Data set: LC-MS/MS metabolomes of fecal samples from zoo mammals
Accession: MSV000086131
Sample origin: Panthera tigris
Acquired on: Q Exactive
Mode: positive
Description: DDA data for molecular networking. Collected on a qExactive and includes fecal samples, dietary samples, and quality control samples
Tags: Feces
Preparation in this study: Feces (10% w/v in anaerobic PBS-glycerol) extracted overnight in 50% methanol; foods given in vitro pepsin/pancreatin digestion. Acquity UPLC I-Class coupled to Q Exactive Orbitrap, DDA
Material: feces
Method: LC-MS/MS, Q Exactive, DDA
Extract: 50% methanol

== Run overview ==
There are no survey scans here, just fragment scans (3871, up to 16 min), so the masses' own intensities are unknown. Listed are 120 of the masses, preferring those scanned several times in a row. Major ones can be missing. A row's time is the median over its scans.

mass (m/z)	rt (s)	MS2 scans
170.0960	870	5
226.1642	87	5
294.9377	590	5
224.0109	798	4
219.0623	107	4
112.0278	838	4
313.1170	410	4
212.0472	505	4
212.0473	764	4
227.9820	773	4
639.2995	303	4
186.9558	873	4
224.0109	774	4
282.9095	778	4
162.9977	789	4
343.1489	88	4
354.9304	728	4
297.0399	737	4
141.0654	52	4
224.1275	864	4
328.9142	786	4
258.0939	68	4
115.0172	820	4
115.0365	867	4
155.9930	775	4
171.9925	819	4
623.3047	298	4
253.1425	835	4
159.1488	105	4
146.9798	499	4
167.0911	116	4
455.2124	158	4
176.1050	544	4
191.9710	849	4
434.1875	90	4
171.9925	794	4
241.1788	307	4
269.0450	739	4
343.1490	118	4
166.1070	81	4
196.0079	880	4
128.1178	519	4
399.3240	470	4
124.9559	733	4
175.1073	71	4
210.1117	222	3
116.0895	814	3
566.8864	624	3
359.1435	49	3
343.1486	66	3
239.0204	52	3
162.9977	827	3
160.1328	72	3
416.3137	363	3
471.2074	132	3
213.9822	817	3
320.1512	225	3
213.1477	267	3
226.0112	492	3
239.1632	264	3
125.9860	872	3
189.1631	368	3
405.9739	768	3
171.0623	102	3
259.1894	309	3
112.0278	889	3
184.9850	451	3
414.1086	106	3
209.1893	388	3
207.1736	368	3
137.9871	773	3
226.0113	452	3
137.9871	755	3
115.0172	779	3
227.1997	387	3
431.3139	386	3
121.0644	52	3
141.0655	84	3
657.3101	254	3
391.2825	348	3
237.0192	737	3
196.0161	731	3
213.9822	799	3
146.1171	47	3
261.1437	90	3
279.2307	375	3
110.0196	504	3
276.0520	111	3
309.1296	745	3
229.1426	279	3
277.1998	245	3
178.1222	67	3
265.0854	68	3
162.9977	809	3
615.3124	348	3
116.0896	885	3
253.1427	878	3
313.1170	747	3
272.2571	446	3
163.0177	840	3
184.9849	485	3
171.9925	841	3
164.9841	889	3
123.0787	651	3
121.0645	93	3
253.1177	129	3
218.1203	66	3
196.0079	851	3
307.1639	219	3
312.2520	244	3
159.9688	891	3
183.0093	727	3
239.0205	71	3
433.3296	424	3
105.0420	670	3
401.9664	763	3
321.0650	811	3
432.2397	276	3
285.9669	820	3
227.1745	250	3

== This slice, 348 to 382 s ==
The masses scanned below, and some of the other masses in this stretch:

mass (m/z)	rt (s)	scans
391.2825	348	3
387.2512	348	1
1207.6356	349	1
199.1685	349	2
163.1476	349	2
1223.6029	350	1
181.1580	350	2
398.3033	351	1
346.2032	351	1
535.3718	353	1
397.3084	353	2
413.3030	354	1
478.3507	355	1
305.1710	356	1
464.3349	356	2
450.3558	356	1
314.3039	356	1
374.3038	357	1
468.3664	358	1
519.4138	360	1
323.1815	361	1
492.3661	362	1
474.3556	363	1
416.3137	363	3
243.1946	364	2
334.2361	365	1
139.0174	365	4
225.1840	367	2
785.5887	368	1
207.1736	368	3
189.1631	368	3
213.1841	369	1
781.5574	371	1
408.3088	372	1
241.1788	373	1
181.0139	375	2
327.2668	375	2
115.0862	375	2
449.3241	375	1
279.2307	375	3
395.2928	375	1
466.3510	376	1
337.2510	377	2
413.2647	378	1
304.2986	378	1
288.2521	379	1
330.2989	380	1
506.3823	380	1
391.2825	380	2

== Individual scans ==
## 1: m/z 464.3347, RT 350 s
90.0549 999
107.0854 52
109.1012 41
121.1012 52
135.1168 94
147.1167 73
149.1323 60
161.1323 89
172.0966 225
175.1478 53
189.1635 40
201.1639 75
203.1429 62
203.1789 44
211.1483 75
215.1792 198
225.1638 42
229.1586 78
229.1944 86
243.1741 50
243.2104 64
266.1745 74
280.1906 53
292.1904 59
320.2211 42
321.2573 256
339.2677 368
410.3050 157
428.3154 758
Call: Putatively Ala-DCA (C27H45NO5, [M+H]+): CC(NC(=O)CCC(C)C1CCC2C3CCC4CC(O)CCC4(C)C3CC(O)C12C)C(=O)O Ambiguous: Alanine conjugated chenodeoxycholic acid (CC(NC(=O)CCC(C)C1CCC2C3C(O)CC4CC(O)CCC4(C)C3CCC12C)C(=O)O) fits too.
Annotated peaks:
  428.3154 C27H42NO3+ (loss of 2 H2O)
  339.2677 C24H35O+
  321.2573 C24H33+
  292.1904 C17H26NO3+
  266.1745 C15H24NO3+
  243.2104 C18H27+
  243.1741 C17H23O+
  229.1944 C17H25+
  229.1586 C16H21O+
  225.1638 C17H21+
  215.1792 C16H23+
  211.1483 C16H19+
  203.1789 C15H23+
  203.1429 C14H19O+
  201.1639 C15H21+
  189.1635 C14H21+
  175.1478 C13H19+
  172.0966 C8H14NO3+
  161.1323 C12H17+
  149.1323 C11H17+
  147.1167 C11H15+
  135.1168 C10H15+
  121.1012 C9H13+
  109.1012 C8H13+
  90.0549 C3H8NO2+

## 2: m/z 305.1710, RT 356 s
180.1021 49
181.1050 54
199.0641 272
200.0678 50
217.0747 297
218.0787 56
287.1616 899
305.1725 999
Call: Tentative composition C16H26NaO4+. Estimated probability 0.56.
Annotated peaks:
  305.1725 C16H26NaO4+ precursor
  287.1616 C16H24NaO3+ (loss of H2O)

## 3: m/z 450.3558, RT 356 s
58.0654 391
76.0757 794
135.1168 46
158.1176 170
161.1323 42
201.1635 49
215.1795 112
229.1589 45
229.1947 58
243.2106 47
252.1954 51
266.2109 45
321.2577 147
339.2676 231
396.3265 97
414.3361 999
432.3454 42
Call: The ion is C27H48NO4+. Estimated probability 1.00.
Annotated peaks:
  414.3361 C27H44NO2+ (loss of 2 H2O)
  396.3265 C27H42NO+ (loss of 3 H2O)
  339.2676 C24H35O+
  321.2577 C24H33+
  266.2109 C16H28NO2+
  252.1954 C15H26NO2+
  243.2106 C18H27+
  229.1947 C17H25+
  229.1589 C16H21O+
  215.1795 C16H23+
  201.1635 C15H21+
  161.1323 C12H17+
  158.1176 C8H16NO2+
  135.1168 C10H15+
  76.0757 C3H10NO+
  58.0654 C3H8N+

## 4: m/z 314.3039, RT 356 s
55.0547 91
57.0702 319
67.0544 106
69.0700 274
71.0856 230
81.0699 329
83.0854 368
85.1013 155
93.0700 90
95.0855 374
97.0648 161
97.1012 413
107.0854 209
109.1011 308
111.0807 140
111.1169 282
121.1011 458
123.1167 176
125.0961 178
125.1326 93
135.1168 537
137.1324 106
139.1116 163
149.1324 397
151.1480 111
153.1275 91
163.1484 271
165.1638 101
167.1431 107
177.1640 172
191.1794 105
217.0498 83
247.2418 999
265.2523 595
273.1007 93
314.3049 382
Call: The ion is C19H40NO2+. Estimated probability 1.00.
Annotated peaks:
  314.3049 C19H40NO2+ precursor
  265.2523 C18H33O+
  247.2418 C18H31+
  167.1431 C11H19O+
  165.1638 C12H21+
  163.1484 C12H19+
  153.1275 C10H17O+
  151.1480 C11H19+
  149.1324 C11H17+
  139.1116 C9H15O+
  137.1324 C10H17+
  135.1168 C10H15+
  125.1326 C9H17+
  125.0961 C8H13O+
  123.1167 C9H15+
  121.1011 C9H13+
  111.1169 C8H15+
  111.0807 C7H11O+
  109.1011 C8H13+
  107.0854 C8H11+
  97.1012 C7H13+
  97.0648 C6H9O+
  95.0855 C7H11+
  93.0700 C7H9+
  85.1013 C6H13+
  83.0854 C6H11+
  81.0699 C6H9+
  71.0856 C5H11+
  69.0700 C5H9+
  67.0544 C5H7+
  57.0702 C4H9+
  55.0547 C4H7+

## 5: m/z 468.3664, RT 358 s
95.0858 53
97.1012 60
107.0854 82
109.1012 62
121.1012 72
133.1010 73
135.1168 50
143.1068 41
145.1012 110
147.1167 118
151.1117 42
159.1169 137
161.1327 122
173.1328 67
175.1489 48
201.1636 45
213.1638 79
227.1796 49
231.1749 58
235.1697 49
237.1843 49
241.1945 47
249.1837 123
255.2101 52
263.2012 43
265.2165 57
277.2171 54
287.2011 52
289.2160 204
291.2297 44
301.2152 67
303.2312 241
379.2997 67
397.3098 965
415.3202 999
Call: Tentative composition C27H50NO5+. The call may need more than this one scan. Estimated probability 0.65.
Annotated peaks:
  415.3202 C27H43O3+ (loss of 2 H2O + NH3)
  397.3098 C27H41O2+
  379.2997 C27H39O+
  277.2171 C18H29O2+
  265.2165 C17H29O2+
  263.2012 C17H27O2+
  255.2101 C19H27+
  241.1945 C18H25+
  237.1843 C15H25O2+
  235.1697 C15H23O2+
  231.1749 C16H23O+
  227.1796 C17H23+
  213.1638 C16H21+
  201.1636 C15H21+
  175.1489 C13H19+
  173.1328 C13H17+
  161.1327 C12H17+
  159.1169 C12H15+
  151.1117 C10H15O+
  147.1167 C11H15+
  145.1012 C11H13+
  143.1068 C8H15O2+
  135.1168 C10H15+
  133.1010 C10H13+
  121.1012 C9H13+
  109.1012 C8H13+
  107.0854 C8H11+
  97.1012 C7H13+
  95.0858 C7H11+

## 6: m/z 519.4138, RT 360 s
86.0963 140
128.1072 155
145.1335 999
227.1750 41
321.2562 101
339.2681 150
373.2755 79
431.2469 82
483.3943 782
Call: Likely formula C31H54N2O4 ([M+H]+, ion C31H55N2O4+). Estimated probability 0.92. Class: Steroids and steroid derivatives.
Annotated peaks:
  483.3943 C31H51N2O2+ (loss of 2 H2O)
  227.1750 C12H23N2O2+
  145.1335 C7H17N2O+
  128.1072 C7H14NO+
  86.0963 C5H12N+
Possible structures for C31H54N2O4 [M+H]+ (probability):
  CC(=O)NCCCCCNC(=O)CCC(C)C1CCC2C3CCC4CC(O)CCC4(C)C3CC(O)C12C (in silico) (0.20)
  CC(=O)NCCCCCNC(=O)CCC(C)C1CCC2C3CC(O)C4CC(O)CCC4(C)C3CCC12C (in silico) (0.04)
  not listed (0.76)

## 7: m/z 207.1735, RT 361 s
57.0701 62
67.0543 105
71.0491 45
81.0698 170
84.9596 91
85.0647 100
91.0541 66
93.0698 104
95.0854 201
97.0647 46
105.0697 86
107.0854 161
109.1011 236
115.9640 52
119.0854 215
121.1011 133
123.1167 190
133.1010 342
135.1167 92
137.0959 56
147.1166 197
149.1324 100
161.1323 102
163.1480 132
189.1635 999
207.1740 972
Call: Level 3: related to the [M+H]+ ion of b-Caryophyllene oxide, C=C1CCC2OC2(C)CCC2C1CC2(C)C, with -CH2 (-14.0157 Da). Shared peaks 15, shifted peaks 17. Ion C14H23O+, neutral C14H22O. Likely change: one CH2 fewer (demethylated form or lower homolog). The formula is firmer than the structure.
Annotated peaks:
  207.1740 C14H23O+ precursor
  189.1635 C14H21+ (loss of H2O)
  163.1480 C12H19+ (loss of C2H4O)
  161.1323 C12H17+ (loss of C2H6O)
  149.1324 C11H17+ (loss of C3H6O)
  147.1166 C11H15+ (loss of C3H8O)
  137.0959 C9H13O+ (loss of C5H10)
  135.1167 C10H15+ (loss of C4H8O)
  133.1010 C10H13+ (loss of C4H10O)
  123.1167 C9H15+ (loss of C5H8O)
  121.1011 C9H13+ (loss of C5H10O)
  119.0854 C9H11+ (loss of C5H12O)
  109.1011 C8H13+ (loss of C6H10O)
  107.0854 C8H11+
  105.0697 C8H9+
  97.0647 C6H9O+
  95.0854 C7H11+
  93.0698 C7H9+
  91.0541 C7H7+
  85.0647 C5H9O+
  81.0698 C6H9+
  71.0491 C4H7O+
  67.0543 C5H7+
  57.0701 C4H9+

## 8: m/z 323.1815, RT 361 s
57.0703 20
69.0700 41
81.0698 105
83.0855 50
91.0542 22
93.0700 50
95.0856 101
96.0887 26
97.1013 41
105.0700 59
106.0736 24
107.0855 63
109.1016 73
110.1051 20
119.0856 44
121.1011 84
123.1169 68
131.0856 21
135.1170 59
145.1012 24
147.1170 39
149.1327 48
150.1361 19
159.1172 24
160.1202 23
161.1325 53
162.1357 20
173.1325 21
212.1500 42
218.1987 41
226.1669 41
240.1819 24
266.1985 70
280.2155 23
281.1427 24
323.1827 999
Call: Tentative composition C16H28NaO5+. This ion alone may not settle the call. Estimated probability 0.77.
Annotated peaks:
  323.1827 C16H28NaO5+ precursor
  173.1325 C13H17+
  161.1325 C12H17+
  159.1172 C12H15+
  149.1327 C11H17+
  147.1170 C11H15+
  145.1012 C11H13+
  135.1170 C10H15+
  131.0856 C10H11+
  123.1169 C9H15+
  121.1011 C9H13+
  119.0856 C9H11+
  109.1016 C8H13+
  107.0855 C8H11+
  105.0700 C8H9+
  97.1013 C7H13+
  95.0856 C7H11+
  93.0700 C7H9+
  91.0542 C7H7+
  83.0855 C6H11+
  81.0698 C6H9+
  69.0700 C5H9+
  57.0703 C4H9+

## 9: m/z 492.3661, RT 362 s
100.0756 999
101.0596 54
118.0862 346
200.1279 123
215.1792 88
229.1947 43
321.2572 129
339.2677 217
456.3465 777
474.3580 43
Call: [M+H]+ of C29H49NO5; probably Val-DCA, CC(C)C(NC(=O)CCC(C)C1CCC2C3CCC4CC(O)CCC4(C)C3CC(O)C12C)C(=O)O or a near isomer. Estimated probability 0.71.
Annotated peaks:
  474.3580 C29H48NO4+ (loss of H2O)
  456.3465 C29H46NO3+ (loss of 2 H2O)
  229.1947 C17H25+
  215.1792 C16H23+
  200.1279 C10H18NO3+
  118.0862 C5H12NO2+
  101.0596 C5H9O2+
  100.0756 C5H10NO+

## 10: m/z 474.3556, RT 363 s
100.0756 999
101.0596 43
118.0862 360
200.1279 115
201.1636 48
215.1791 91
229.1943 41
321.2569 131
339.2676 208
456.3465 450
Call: Elutes with scan 9, and together they fit one molecule, C29H49NO5, as [M+H]+ there and [M+H-H2O]+ here. That would make the ion C29H48NO4+.
Annotated peaks:
  456.3465 C29H46NO3+ (loss of H2O)
  339.2676 C24H35O+
  229.1943 C17H25+
  215.1791 C16H23+
  201.1636 C15H21+
  200.1279 C10H18NO3+
  118.0862 C5H12NO2+
  101.0596 C5H9O2+
  100.0756 C5H10NO+

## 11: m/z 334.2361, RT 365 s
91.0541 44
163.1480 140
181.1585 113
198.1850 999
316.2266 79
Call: The ion is C20H32NO3+. Estimated probability 1.00.
Annotated peaks:
  316.2266 C20H30NO2+ (loss of H2O)
  198.1850 C12H24NO+
  181.1585 C12H21O+
  163.1480 C12H19+
  91.0541 C7H7+

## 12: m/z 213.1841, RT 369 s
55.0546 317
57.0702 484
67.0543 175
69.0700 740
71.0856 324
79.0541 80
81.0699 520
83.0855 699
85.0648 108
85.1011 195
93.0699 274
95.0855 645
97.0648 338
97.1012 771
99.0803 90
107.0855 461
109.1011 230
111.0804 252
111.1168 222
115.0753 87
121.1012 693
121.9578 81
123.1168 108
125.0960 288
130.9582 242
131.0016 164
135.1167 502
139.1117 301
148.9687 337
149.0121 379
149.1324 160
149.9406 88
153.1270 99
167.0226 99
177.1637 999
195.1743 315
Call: The ion is C13H25O2+. Estimated probability 1.00.
Annotated peaks:
  195.1743 C13H23O+ (loss of H2O)
  177.1637 C13H21+ (loss of 2 H2O)
  153.1270 C10H17O+ (loss of C3H8O)
  149.1324 C11H17+
  139.1117 C9H15O+ (loss of C4H10O)
  135.1167 C10H15+
  125.0960 C8H13O+ (loss of C5H12O)
  123.1168 C9H15+ (loss of C4H10O2)
  115.0753 C6H11O2+ (loss of C7H14)
  111.1168 C8H15+
  111.0804 C7H11O+
  109.1011 C8H13+
  107.0855 C8H11+
  99.0803 C6H11O+
  97.1012 C7H13+
  97.0648 C6H9O+
  95.0855 C7H11+
  93.0699 C7H9+
  85.1011 C6H13+
  85.0648 C5H9O+
  83.0855 C6H11+
  81.0699 C6H9+
  79.0541 C6H7+
  71.0856 C5H11+
  69.0700 C5H9+
  67.0543 C5H7+
  57.0702 C4H9+
  55.0546 C4H7+
Possible structures (probability):
  13-Hydroxytridecanoic acid, O=C(O)CCCCCCCCCCCCO as [M+H-H2O]+ (0.04)
  delta-Tridecalactone, CCCCCCCCC1CCCC(=O)O1 as [M+H]+ (0.04)
  8-hydroxytridecanoic acid, CCCCCC(O)CCCCCCC(=O)O as [M+H-H2O]+ (0.03)
  not listed (0.89)

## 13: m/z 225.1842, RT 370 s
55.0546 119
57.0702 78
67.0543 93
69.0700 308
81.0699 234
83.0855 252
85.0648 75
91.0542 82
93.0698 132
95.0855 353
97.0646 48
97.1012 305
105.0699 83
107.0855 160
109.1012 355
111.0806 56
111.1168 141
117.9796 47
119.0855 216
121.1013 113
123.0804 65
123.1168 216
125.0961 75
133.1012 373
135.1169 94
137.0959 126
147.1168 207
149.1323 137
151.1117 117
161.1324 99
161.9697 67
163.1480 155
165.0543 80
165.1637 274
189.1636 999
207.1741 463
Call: The ion is C14H25O2+. Estimated probability 1.00.
Annotated peaks:
  207.1741 C14H23O+ (loss of H2O)
  189.1636 C14H21+ (loss of 2 H2O)
  165.1637 C12H21+ (loss of C2H4O2)
  163.1480 C12H19+ (loss of C2H6O2)
  161.1324 C12H17+
  151.1117 C10H15O+ (loss of C4H10O)
  149.1323 C11H17+ (loss of C3H8O2)
  147.1168 C11H15+
  137.0959 C9H13O+ (loss of C5H12O)
  135.1169 C10H15+ (loss of C4H10O2)
  125.0961 C8H13O+
  123.1168 C9H15+
  123.0804 C8H11O+
  121.1013 C9H13+
  119.0855 C9H11+
  111.1168 C8H15+
  111.0806 C7H11O+
  109.1012 C8H13+
  107.0855 C8H11+
  105.0699 C8H9+
  97.1012 C7H13+
  97.0646 C6H9O+
  95.0855 C7H11+
  93.0698 C7H9+
  91.0542 C7H7+
  85.0648 C5H9O+
  83.0855 C6H11+
  81.0699 C6H9+
  69.0700 C5H9+
  67.0543 C5H7+
  57.0702 C4H9+
  55.0546 C4H7+

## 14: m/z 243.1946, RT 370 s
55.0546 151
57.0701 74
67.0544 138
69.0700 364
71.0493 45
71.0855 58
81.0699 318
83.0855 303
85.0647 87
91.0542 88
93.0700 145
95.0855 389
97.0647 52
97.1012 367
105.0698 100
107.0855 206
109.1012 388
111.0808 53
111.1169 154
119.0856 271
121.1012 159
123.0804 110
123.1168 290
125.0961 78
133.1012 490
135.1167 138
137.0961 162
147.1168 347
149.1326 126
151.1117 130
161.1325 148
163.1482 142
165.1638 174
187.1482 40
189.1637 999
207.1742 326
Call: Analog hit: 12-Hydroxy lauric acid | O=C(O)CCCCCCCCCCCO | [M+H]+ | delta +26.0157 | +C2H2. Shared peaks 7, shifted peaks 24. Likely C14H26O3, observed as [M+H]+. Most simply C2H2 more (two carbons and a double bond), position undetermined. The link is tentative.
Annotated peaks:
  207.1742 C14H23O+ (loss of 2 H2O)
  189.1637 C14H21+ (loss of 3 H2O)
  165.1638 C12H21+ (loss of C2H6O3)
  163.1482 C12H19+
  161.1325 C12H17+
  149.1326 C11H17+
  147.1168 C11H15+
  133.1012 C10H13+
  125.0961 C8H13O+
  123.1168 C9H15+
  123.0804 C8H11O+
  121.1012 C9H13+
  119.0856 C9H11+
  111.1169 C8H15+
  111.0808 C7H11O+
  109.1012 C8H13+
  107.0855 C8H11+
  105.0698 C8H9+
  97.1012 C7H13+
  97.0647 C6H9O+
  95.0855 C7H11+
  93.0700 C7H9+
  85.0647 C5H9O+
  83.0855 C6H11+
  81.0699 C6H9+
  71.0855 C5H11+
  71.0493 C4H7O+
  69.0700 C5H9+
  67.0544 C5H7+
  57.0701 C4H9+
  55.0546 C4H7+

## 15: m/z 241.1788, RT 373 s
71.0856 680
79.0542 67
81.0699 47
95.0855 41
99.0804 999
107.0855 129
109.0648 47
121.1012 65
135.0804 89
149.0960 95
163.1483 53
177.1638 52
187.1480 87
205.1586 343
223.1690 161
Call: A weak lead: FA 14:2;O, C14H24O3, [M+H]+. Estimated probability 0.58.
Annotated peaks:
  223.1690 C14H23O2+ (loss of H2O)
  205.1586 C14H21O+ (loss of 2 H2O)
  187.1480 C14H19+ (loss of 3 H2O)
  177.1638 C13H21+ (loss of CH2O2 + H2O)
  163.1483 C12H19+ (loss of C2H6O3)
  121.1012 C9H13+
  109.0648 C7H9O+
  107.0855 C8H11+
  99.0804 C6H11O+
  95.0855 C7H11+
  81.0699 C6H9+
  79.0542 C6H7+
  71.0856 C5H11+

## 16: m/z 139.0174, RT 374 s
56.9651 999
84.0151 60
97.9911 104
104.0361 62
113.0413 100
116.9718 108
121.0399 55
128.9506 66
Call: Reads as calcium adduct ion (CaC4H7N2O+). Estimated probability 0.92.

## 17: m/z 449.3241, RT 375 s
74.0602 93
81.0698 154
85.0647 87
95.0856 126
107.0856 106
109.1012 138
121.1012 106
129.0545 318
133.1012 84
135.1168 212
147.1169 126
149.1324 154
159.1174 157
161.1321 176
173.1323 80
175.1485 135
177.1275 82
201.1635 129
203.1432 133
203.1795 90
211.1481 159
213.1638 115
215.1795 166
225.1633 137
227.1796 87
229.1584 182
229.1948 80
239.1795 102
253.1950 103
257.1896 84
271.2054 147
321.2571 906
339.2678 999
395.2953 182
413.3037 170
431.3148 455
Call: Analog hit: glycodeoxycholic acid | CC(CCC(=O)NCC(=O)O)C1CCC2C3CCC4CC(O)CCC4(C)C3CC(O)C12C | [M+H]+ | delta -0.9952 | +CH -N. 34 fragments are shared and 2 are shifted. So [M+H]+ of C27H44O5. Treat the relationship as a lead only.
Annotated peaks:
  431.3148 C27H43O4+ (loss of H2O)
  413.3037 C27H41O3+ (loss of 2 H2O)
  339.2678 C24H35O+
  321.2571 C24H33+
  257.1896 C18H25O+
  239.1795 C18H23+
  229.1584 C16H21O+
  227.1796 C17H23+
  225.1633 C17H21+
  215.1795 C16H23+
  213.1638 C16H21+
  211.1481 C16H19+
  203.1432 C14H19O+
  201.1635 C15H21+
  177.1275 C12H17O+
  175.1485 C13H19+
  173.1323 C13H17+
  161.1321 C12H17+
  159.1174 C12H15+
  149.1324 C11H17+
  147.1169 C11H15+
  135.1168 C10H15+
  133.1012 C10H13+
  121.1012 C9H13+
  109.1012 C8H13+
  107.0856 C8H11+
  95.0856 C7H11+
  81.0698 C6H9+

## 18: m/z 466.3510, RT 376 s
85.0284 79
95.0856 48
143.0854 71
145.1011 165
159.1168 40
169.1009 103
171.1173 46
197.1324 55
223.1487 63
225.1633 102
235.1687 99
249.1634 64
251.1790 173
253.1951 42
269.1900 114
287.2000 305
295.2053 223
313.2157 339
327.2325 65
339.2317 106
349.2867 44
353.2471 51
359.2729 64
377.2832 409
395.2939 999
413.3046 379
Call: Likely formula C27H44O5 ([M+NH4]+, ion C27H48NO5+). Estimated probability 0.95.
Annotated peaks:
  413.3046 C27H41O3+ (loss of 2 H2O + NH3)
  395.2939 C27H39O2+
  377.2832 C27H37O+
  353.2471 C24H33O2+
  253.1951 C19H25+
  251.1790 C19H23+
  249.1634 C19H21+
  235.1687 C15H23O2+
  225.1633 C17H21+
  223.1487 C17H19+
  197.1324 C15H17+
  171.1173 C13H15+
  169.1009 C13H13+
  159.1168 C12H15+
  145.1011 C11H13+
  143.0854 C11H11+
  95.0856 C7H11+
  85.0284 C4H5O2+
Possible structures for C27H44O5 [M+NH4]+ (probability):
  3alpha,12alpha-Dihydroxy-7-oxo-5beta-cholestan-26-oic acid, CC(CCCC(C)C1CCC2C3C(=O)CC4CC(O)CCC4(C)C3CC(O)C12C)C(=O)O (0.15)
  CC1(C)CCC(C(C)(O)C2CCC3(O)C4=CCC5CC(O)C(O)CC5(C)C4CCC23C)O1 (0.04)
  not listed (0.81)

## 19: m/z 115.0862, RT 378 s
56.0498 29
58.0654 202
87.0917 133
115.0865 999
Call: Likely formula C5H10N2O ([M+H]+, ion C5H11N2O+). Estimated probability 0.90.
Annotated peaks:
  115.0865 C5H11N2O+ precursor
  87.0917 C4H11N2+ (loss of CO)
  58.0654 C3H8N+ (loss of C2H3NO)
  56.0498 C3H6N+ (loss of C2H5NO)
Possible structures for C5H10N2O [M+H]+ (probability):
  1,3-Dimethyl-2-imidazolidinone, CN1CCN(C)C1=O (0.34)
  1-methylpiperazin-2-one, CN1CCNCC1=O (0.07)
  not listed (0.59)

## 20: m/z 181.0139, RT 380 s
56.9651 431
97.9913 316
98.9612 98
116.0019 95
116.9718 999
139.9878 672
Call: Reads as inorganic or metal-containing ion. Estimated probability 0.80.

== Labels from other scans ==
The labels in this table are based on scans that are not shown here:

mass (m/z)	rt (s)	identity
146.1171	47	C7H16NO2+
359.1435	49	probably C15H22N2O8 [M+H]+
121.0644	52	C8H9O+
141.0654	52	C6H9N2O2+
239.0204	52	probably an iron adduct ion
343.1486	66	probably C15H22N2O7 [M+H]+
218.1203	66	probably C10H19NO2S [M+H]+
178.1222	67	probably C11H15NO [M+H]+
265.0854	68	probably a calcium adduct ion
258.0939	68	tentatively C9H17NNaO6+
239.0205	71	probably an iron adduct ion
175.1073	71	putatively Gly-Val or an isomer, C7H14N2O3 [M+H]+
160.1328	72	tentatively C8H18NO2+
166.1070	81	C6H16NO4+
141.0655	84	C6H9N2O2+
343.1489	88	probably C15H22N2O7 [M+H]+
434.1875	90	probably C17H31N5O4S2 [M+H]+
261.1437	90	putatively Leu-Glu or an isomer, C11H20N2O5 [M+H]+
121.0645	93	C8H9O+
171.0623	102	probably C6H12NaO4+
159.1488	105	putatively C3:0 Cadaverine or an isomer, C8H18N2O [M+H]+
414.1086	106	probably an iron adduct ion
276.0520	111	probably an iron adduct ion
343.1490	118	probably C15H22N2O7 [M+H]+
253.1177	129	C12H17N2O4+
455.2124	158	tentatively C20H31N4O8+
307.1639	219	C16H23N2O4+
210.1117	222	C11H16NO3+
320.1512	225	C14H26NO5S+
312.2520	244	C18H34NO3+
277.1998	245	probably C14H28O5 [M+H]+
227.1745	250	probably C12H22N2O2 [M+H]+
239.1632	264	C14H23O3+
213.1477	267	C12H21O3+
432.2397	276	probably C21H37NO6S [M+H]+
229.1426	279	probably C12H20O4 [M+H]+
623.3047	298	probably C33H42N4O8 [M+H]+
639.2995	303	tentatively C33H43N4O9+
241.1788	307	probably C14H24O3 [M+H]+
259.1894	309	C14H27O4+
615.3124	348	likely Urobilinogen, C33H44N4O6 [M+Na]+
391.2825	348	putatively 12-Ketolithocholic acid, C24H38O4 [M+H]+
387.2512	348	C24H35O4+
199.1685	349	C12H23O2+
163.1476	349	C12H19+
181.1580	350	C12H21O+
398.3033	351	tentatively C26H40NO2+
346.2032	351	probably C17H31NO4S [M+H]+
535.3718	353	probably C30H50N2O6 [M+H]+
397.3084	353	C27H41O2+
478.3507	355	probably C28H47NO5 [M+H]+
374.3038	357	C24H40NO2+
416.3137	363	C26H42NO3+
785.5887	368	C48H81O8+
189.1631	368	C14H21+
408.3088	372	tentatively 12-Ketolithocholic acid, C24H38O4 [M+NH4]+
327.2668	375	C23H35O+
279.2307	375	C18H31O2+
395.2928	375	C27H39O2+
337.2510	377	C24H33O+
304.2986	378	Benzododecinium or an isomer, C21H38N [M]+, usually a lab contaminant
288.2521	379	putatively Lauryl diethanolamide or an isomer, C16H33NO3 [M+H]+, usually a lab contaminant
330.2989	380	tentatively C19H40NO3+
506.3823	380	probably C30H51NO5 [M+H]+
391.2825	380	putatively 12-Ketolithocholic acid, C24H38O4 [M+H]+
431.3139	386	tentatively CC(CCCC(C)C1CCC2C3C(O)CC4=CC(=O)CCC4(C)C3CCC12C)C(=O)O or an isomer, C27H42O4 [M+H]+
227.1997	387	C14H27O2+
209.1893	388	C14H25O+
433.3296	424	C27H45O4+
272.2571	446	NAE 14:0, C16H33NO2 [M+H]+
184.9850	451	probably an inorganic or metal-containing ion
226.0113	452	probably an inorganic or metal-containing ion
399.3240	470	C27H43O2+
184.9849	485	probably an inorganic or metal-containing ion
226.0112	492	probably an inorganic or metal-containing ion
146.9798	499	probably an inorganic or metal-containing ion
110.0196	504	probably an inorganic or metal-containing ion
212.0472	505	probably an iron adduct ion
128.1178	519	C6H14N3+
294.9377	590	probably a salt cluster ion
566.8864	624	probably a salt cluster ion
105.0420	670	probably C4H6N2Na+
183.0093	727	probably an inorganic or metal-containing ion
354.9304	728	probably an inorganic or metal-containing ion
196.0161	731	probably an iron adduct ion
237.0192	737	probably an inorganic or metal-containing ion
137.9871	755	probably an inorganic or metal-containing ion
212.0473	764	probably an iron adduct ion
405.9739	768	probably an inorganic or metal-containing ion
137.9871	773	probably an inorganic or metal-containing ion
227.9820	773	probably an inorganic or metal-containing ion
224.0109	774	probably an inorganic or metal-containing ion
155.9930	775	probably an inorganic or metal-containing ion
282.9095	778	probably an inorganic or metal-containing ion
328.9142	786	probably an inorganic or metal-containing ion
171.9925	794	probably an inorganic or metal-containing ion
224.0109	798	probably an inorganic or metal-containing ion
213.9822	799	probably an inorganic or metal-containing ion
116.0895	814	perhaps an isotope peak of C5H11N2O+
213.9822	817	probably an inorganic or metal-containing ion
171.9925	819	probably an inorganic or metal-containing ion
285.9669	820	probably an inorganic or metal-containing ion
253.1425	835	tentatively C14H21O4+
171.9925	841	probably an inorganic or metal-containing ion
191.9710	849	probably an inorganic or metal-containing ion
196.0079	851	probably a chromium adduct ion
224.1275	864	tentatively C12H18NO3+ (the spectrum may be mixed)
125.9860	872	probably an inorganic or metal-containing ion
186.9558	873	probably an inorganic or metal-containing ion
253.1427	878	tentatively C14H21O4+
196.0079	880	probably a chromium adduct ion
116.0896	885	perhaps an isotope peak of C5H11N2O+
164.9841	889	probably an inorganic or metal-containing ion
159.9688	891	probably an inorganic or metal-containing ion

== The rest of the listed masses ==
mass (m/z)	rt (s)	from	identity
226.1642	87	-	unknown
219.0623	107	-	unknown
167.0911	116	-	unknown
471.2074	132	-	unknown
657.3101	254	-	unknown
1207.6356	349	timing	probably [2M+Na]+ of the molecule that gives 615.3124 (likely Urobilinogen)
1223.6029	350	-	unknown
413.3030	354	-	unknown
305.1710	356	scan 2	tentatively C16H26NaO4+
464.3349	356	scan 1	putatively Ala-DCA or an isomer, C27H45NO5 [M+H]+
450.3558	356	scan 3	C27H48NO4+
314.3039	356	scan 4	C19H40NO2+
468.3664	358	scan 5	tentatively C27H50NO5+
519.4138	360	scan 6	probably C31H54N2O4 [M+H]+
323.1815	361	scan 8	tentatively C16H28NaO5+
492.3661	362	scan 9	likely Val-DCA or an isomer, C29H49NO5 [M+H]+
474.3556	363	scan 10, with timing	probably [M+H-H2O]+ of the molecule that gives 492.3661 (likely Val-DCA or an isomer)
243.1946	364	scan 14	probably C14H26O3 [M+H]+
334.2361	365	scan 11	C20H32NO3+
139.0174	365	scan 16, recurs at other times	probably a calcium adduct ion (perhaps background, or a peak's tail)
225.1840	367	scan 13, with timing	probably [M+H-H2O]+ of the molecule that gives 243.1946 (C14H26O3)
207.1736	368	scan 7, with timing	probably [M+H-2H2O]+ of the molecule that gives 243.1946 (C14H26O3)
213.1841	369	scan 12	C13H25O2+
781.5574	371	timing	probably [2M+H]+ of the molecule that gives 408.3088 (tentatively 12-Ketolithocholic acid)
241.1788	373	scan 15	tentatively FA 14:2;O, C14H24O3 [M+H]+
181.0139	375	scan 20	probably an inorganic or metal-containing ion
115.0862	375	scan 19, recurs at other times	probably C5H10N2O [M+H]+ (perhaps background, or a peak's tail)
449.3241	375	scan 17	probably C27H44O5 [M+H]+
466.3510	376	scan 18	probably C27H44O5 [M+NH4]+
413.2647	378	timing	probably [M+Na]+ of the molecule that gives 391.2825 (putatively 12-Ketolithocholic acid)
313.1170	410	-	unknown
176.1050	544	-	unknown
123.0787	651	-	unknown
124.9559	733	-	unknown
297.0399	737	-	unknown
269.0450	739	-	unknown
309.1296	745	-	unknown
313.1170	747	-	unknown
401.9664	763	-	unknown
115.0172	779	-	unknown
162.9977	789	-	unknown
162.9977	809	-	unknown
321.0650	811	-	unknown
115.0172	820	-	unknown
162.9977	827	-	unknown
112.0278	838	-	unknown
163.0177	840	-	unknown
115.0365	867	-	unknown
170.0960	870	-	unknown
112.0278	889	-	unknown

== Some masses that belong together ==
- At 348 s, 2 masses probably come from one molecule, likely Urobilinogen (C33H44N4O6): 615.3124 [M+Na]+ and 1207.6356 [2M+Na]+.
- At 362 s, 2 masses probably come from one molecule, likely Val-DCA or an isomer (C29H49NO5): 492.3661 [M+H]+ and 474.3556 [M+H-H2O]+.
- At 364 s, 3 masses probably come from one molecule, C14H26O3: 243.1946 [M+H]+, 225.1840 [M+H-H2O]+ and 207.1736 [M+H-2H2O]+.
- At 372 s, 2 masses probably come from one molecule, tentatively 12-Ketolithocholic acid (C24H38O4): 408.3088 [M+NH4]+ and 781.5574 [2M+H]+.
- At 380 s, 2 masses probably come from one molecule, putatively 12-Ketolithocholic acid (C24H38O4): 391.2825 [M+H]+ and 413.2647 [M+Na]+.